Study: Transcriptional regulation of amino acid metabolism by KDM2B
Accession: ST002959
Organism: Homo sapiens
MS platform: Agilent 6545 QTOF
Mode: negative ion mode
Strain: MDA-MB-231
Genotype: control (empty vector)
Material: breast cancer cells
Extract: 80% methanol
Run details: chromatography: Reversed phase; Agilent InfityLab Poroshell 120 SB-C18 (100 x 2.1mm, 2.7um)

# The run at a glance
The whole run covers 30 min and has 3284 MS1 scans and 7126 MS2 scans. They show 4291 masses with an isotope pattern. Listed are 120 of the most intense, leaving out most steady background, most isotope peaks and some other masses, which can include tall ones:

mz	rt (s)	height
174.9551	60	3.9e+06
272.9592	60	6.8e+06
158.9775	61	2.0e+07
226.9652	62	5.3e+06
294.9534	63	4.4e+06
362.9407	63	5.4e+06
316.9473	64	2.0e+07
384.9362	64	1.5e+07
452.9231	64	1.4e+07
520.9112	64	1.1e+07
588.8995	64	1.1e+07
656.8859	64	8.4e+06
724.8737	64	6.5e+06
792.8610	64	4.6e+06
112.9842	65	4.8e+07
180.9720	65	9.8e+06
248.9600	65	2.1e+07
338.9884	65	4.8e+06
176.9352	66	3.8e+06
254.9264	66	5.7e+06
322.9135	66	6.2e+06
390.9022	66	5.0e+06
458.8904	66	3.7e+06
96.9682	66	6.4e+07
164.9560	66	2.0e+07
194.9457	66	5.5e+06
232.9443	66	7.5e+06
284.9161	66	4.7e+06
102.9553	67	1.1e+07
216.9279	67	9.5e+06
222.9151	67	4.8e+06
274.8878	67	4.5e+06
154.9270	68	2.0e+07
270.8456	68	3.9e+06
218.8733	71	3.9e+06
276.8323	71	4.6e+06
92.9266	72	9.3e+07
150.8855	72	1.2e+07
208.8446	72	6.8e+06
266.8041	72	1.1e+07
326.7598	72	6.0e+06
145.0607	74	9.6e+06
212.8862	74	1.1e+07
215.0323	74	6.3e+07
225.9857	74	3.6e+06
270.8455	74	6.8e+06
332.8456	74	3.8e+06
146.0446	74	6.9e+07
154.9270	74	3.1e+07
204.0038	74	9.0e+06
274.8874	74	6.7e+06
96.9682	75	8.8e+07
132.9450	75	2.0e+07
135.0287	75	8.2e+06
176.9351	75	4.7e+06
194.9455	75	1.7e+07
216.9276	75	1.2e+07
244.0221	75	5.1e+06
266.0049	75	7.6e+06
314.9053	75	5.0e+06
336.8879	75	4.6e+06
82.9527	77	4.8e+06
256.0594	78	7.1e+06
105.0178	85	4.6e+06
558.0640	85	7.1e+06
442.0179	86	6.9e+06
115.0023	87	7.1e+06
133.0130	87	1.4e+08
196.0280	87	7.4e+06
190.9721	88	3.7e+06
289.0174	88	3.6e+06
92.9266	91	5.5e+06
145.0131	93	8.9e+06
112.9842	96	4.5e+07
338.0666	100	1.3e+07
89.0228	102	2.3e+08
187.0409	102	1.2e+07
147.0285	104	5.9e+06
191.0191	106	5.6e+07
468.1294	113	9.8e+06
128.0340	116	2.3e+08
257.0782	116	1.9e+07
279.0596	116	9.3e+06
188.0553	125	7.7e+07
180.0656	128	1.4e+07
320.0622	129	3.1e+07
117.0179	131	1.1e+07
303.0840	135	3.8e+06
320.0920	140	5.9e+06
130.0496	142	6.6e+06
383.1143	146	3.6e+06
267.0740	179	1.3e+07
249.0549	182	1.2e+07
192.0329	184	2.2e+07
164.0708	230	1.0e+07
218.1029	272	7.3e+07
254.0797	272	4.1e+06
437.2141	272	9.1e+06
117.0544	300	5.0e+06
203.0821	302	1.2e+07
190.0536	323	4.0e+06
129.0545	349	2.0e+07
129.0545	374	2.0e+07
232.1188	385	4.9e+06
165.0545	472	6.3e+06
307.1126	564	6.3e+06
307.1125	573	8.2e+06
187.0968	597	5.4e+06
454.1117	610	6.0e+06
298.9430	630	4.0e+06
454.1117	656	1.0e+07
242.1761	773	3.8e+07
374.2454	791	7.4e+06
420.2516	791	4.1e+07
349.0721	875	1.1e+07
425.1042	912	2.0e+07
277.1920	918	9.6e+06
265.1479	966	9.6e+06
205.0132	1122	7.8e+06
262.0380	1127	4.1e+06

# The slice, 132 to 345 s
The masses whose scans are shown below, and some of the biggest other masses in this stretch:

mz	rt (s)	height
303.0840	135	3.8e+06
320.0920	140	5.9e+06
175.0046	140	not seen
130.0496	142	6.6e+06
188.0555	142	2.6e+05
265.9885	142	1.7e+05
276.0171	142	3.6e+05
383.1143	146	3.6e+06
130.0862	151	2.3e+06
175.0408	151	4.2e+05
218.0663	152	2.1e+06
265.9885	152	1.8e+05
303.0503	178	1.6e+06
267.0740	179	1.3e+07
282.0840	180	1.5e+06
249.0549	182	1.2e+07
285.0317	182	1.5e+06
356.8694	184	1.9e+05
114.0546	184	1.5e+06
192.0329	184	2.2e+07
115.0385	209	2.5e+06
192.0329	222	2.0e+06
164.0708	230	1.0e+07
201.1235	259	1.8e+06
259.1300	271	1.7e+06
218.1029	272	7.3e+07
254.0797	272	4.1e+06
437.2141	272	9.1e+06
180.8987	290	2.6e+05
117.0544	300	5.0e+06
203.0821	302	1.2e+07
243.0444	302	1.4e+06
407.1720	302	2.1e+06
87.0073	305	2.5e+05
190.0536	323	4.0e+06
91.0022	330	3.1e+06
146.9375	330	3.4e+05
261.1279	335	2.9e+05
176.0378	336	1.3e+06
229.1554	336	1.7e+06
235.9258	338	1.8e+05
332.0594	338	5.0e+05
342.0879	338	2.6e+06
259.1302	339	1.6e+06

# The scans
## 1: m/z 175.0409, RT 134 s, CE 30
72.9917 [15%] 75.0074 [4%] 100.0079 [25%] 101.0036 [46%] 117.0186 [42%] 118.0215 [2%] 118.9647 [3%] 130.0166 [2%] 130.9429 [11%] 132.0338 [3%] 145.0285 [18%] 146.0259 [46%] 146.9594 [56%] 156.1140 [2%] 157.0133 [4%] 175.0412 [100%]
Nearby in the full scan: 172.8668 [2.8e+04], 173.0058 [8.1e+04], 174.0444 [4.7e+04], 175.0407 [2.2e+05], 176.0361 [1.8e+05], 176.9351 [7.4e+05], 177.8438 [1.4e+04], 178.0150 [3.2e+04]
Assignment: Losses from the precursor: CH2O to 145.0285, C2H5NO2 to 100.0079.

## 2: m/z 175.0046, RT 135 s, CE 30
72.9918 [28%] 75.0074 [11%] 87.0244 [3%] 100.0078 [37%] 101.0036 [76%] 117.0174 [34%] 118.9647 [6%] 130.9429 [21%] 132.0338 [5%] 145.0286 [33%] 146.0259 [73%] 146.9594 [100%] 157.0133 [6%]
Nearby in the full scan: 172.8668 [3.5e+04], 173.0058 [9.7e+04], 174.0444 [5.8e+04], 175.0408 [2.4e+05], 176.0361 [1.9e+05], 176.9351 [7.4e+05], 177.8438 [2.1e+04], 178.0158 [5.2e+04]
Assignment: Losses from the precursor: C2H2O3 to 101.0036.

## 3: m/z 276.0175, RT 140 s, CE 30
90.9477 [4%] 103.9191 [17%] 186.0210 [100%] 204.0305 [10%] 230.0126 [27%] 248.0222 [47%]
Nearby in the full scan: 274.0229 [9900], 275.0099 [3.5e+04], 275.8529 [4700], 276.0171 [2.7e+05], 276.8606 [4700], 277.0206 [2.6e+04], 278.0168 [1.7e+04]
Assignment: Best ion formula, uncertain: C9H10NO7S-. (p = 0.67).
Assigned peaks: 248.0222 C8H10NO6S-; 186.0210 C7H8NO3S-

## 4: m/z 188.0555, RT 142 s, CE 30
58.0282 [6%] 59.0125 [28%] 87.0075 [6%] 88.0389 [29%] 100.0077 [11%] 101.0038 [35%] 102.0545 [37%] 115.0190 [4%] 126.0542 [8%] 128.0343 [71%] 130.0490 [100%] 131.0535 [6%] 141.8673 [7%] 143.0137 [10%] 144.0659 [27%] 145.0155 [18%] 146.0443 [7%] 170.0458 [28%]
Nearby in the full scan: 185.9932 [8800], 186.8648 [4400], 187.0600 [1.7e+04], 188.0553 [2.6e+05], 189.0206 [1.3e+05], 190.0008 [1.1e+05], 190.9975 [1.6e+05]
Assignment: Best ion formula, uncertain: C7H10NO5-. A better scan would help confirm this. (p = 0.79).
Assigned peaks: 146.0443 C5H8NO4-; 144.0659 C6H10NO3-; 130.0490 C5H8NO3-; 128.0343 C5H6NO3-; 126.0542 C6H8NO2-; 102.0545 C4H8NO2-; 88.0389 C3H6NO2-; 87.0075 C3H3O3-; 59.0125 C2H3O2-

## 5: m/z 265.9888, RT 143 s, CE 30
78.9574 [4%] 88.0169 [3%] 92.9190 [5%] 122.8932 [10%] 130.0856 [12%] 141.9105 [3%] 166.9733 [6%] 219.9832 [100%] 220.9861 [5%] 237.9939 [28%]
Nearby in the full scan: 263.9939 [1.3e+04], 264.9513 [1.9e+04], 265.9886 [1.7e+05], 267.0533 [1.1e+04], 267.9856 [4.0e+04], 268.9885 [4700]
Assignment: Reads as inorganic or metal-containing ion. (p = 0.80)

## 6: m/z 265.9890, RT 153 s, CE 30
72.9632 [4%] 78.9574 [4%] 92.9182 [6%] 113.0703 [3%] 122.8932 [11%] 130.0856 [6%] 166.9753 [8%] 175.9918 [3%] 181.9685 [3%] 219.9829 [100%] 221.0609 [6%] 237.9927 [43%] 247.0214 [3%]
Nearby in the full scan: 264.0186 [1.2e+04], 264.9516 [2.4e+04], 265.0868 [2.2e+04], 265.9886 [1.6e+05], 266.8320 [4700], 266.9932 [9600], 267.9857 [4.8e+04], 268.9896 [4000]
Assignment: Reads as inorganic or metal-containing ion. (p = 0.80)

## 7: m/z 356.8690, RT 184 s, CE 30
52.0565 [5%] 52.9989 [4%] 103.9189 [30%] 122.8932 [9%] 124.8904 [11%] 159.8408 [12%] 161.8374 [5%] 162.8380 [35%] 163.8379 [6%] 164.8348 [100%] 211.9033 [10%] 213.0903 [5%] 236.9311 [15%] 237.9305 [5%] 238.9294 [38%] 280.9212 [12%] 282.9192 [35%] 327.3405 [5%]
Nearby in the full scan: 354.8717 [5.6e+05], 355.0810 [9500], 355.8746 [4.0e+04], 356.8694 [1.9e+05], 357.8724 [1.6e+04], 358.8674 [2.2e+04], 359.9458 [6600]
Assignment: Reads as inorganic or metal-containing ion. (p = 0.65)

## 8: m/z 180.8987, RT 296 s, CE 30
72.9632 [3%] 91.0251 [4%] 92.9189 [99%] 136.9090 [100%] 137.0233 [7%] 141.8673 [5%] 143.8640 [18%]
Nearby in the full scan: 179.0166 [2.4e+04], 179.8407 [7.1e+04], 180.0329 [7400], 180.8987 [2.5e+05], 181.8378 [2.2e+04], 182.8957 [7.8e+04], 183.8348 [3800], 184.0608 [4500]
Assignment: Reads as inorganic or metal-containing ion. (p = 0.80)

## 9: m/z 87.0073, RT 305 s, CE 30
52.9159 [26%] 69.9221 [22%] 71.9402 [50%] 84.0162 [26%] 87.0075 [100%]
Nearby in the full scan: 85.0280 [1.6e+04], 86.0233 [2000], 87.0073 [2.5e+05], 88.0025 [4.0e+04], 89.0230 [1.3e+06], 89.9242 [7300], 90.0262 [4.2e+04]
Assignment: Reads as inorganic or metal-containing ion. (p = 0.65)

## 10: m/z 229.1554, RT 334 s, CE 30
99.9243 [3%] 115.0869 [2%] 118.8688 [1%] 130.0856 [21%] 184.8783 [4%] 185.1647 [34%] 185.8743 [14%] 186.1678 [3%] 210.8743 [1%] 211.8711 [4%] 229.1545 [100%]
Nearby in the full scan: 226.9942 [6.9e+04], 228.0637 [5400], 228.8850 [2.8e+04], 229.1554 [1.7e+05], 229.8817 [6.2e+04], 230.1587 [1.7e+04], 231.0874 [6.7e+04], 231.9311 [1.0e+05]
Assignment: Losses from the precursor: CO2 to 185.1647.

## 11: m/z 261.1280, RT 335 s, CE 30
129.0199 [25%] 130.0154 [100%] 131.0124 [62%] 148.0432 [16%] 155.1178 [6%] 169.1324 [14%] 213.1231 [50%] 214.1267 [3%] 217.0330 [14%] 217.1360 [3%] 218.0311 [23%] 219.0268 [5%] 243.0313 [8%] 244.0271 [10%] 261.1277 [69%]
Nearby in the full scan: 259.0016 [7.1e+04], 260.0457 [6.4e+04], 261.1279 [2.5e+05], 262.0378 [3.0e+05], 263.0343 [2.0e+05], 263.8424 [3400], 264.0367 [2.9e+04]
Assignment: Losses from the precursor: CH4S to 213.1231.

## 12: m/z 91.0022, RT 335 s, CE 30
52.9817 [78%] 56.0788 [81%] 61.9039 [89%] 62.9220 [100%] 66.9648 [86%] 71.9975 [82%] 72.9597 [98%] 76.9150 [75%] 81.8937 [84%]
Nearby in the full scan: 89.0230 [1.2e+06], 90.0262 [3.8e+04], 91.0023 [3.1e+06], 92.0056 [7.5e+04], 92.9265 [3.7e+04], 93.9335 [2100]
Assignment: Reads as inorganic or metal-containing ion. (p = 0.65)

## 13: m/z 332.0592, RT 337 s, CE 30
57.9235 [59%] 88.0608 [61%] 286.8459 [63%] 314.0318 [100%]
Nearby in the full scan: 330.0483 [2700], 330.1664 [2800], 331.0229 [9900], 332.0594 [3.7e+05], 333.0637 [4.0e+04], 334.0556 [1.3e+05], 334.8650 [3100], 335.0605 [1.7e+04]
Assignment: Best ion formula, uncertain: C11H15ClN5O3S-. Another ion of the same compound would help confirm this. Much of the strong signal is not assigned to this ion.

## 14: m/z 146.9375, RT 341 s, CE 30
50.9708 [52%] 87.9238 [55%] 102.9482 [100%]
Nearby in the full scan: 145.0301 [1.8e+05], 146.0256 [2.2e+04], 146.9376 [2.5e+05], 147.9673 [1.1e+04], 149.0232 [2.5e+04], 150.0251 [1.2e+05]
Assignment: Reads as inorganic or metal-containing ion. (p = 0.80)

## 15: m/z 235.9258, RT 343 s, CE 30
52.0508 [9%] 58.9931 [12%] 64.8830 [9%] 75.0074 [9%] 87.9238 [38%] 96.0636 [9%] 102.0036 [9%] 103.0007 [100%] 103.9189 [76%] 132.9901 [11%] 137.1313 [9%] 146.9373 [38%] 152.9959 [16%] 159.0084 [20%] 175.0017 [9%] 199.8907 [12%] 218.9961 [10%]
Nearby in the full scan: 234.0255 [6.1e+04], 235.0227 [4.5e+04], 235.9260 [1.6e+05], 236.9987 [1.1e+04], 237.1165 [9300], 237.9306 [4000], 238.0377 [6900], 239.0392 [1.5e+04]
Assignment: Reads as inorganic or metal-containing ion. (p = 0.80)

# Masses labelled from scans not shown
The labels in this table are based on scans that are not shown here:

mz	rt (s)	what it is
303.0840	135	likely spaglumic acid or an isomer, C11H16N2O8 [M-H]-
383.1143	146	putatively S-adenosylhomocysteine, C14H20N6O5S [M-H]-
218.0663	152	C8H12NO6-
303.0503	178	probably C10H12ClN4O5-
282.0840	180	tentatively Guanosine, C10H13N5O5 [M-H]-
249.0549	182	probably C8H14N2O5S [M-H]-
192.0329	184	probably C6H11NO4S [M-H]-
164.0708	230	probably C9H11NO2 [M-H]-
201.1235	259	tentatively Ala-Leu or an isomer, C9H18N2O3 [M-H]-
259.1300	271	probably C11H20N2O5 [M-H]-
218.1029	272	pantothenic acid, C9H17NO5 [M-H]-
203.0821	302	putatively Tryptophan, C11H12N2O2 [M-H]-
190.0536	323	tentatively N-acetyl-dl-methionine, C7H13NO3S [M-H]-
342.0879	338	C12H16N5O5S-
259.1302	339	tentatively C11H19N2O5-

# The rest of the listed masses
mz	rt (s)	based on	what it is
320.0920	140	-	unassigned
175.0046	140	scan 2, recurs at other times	unassigned (perhaps background, or a peak's tail)
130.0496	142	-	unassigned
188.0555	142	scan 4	tentatively C7H10NO5-
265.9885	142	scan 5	probably an inorganic or metal-containing ion
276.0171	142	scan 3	tentatively C9H10NO7S-
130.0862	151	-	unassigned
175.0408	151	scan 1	unassigned
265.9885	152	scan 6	probably an inorganic or metal-containing ion
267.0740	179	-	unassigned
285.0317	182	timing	probably [M+Cl]- of the molecule that gives 249.0549 (C8H14N2O5S)
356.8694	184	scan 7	probably an inorganic or metal-containing ion
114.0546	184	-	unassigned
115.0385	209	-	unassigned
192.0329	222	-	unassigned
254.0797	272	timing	probably [M+Cl]- of the molecule that gives 218.1029 (pantothenic acid)
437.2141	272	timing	probably [2M-H]- of the molecule that gives 218.1029 (pantothenic acid)
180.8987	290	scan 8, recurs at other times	probably an inorganic or metal-containing ion (perhaps background, or a peak's tail)
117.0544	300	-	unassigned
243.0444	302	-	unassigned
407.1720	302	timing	probably [2M-H]- of the molecule that gives 203.0821 (putatively Tryptophan)
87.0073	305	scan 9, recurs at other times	probably an inorganic or metal-containing ion (perhaps background, or a peak's tail)
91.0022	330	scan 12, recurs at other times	probably an inorganic or metal-containing ion (perhaps background, or a peak's tail)
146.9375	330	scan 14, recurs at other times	probably an inorganic or metal-containing ion (perhaps background, or a peak's tail)
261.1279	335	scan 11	unassigned
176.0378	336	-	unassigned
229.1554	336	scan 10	unassigned
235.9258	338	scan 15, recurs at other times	probably an inorganic or metal-containing ion (perhaps background, or a peak's tail)
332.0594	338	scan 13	tentatively C11H15ClN5O3S- (the spectrum may be mixed)

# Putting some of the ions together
- At 182 s, 2 masses probably come from one molecule, C8H14N2O5S: 249.0549 [M-H]- and 285.0317 [M+Cl]-.
- At 272 s, 3 masses probably come from one molecule, pantothenic acid (C9H17NO5): 218.1029 [M-H]-, 254.0797 [M+Cl]- and 437.2141 [2M-H]-.
- At 302 s, 2 masses probably come from one molecule, putatively Tryptophan (C11H12N2O2): 203.0821 [M-H]- and 407.1720 [2M-H]-.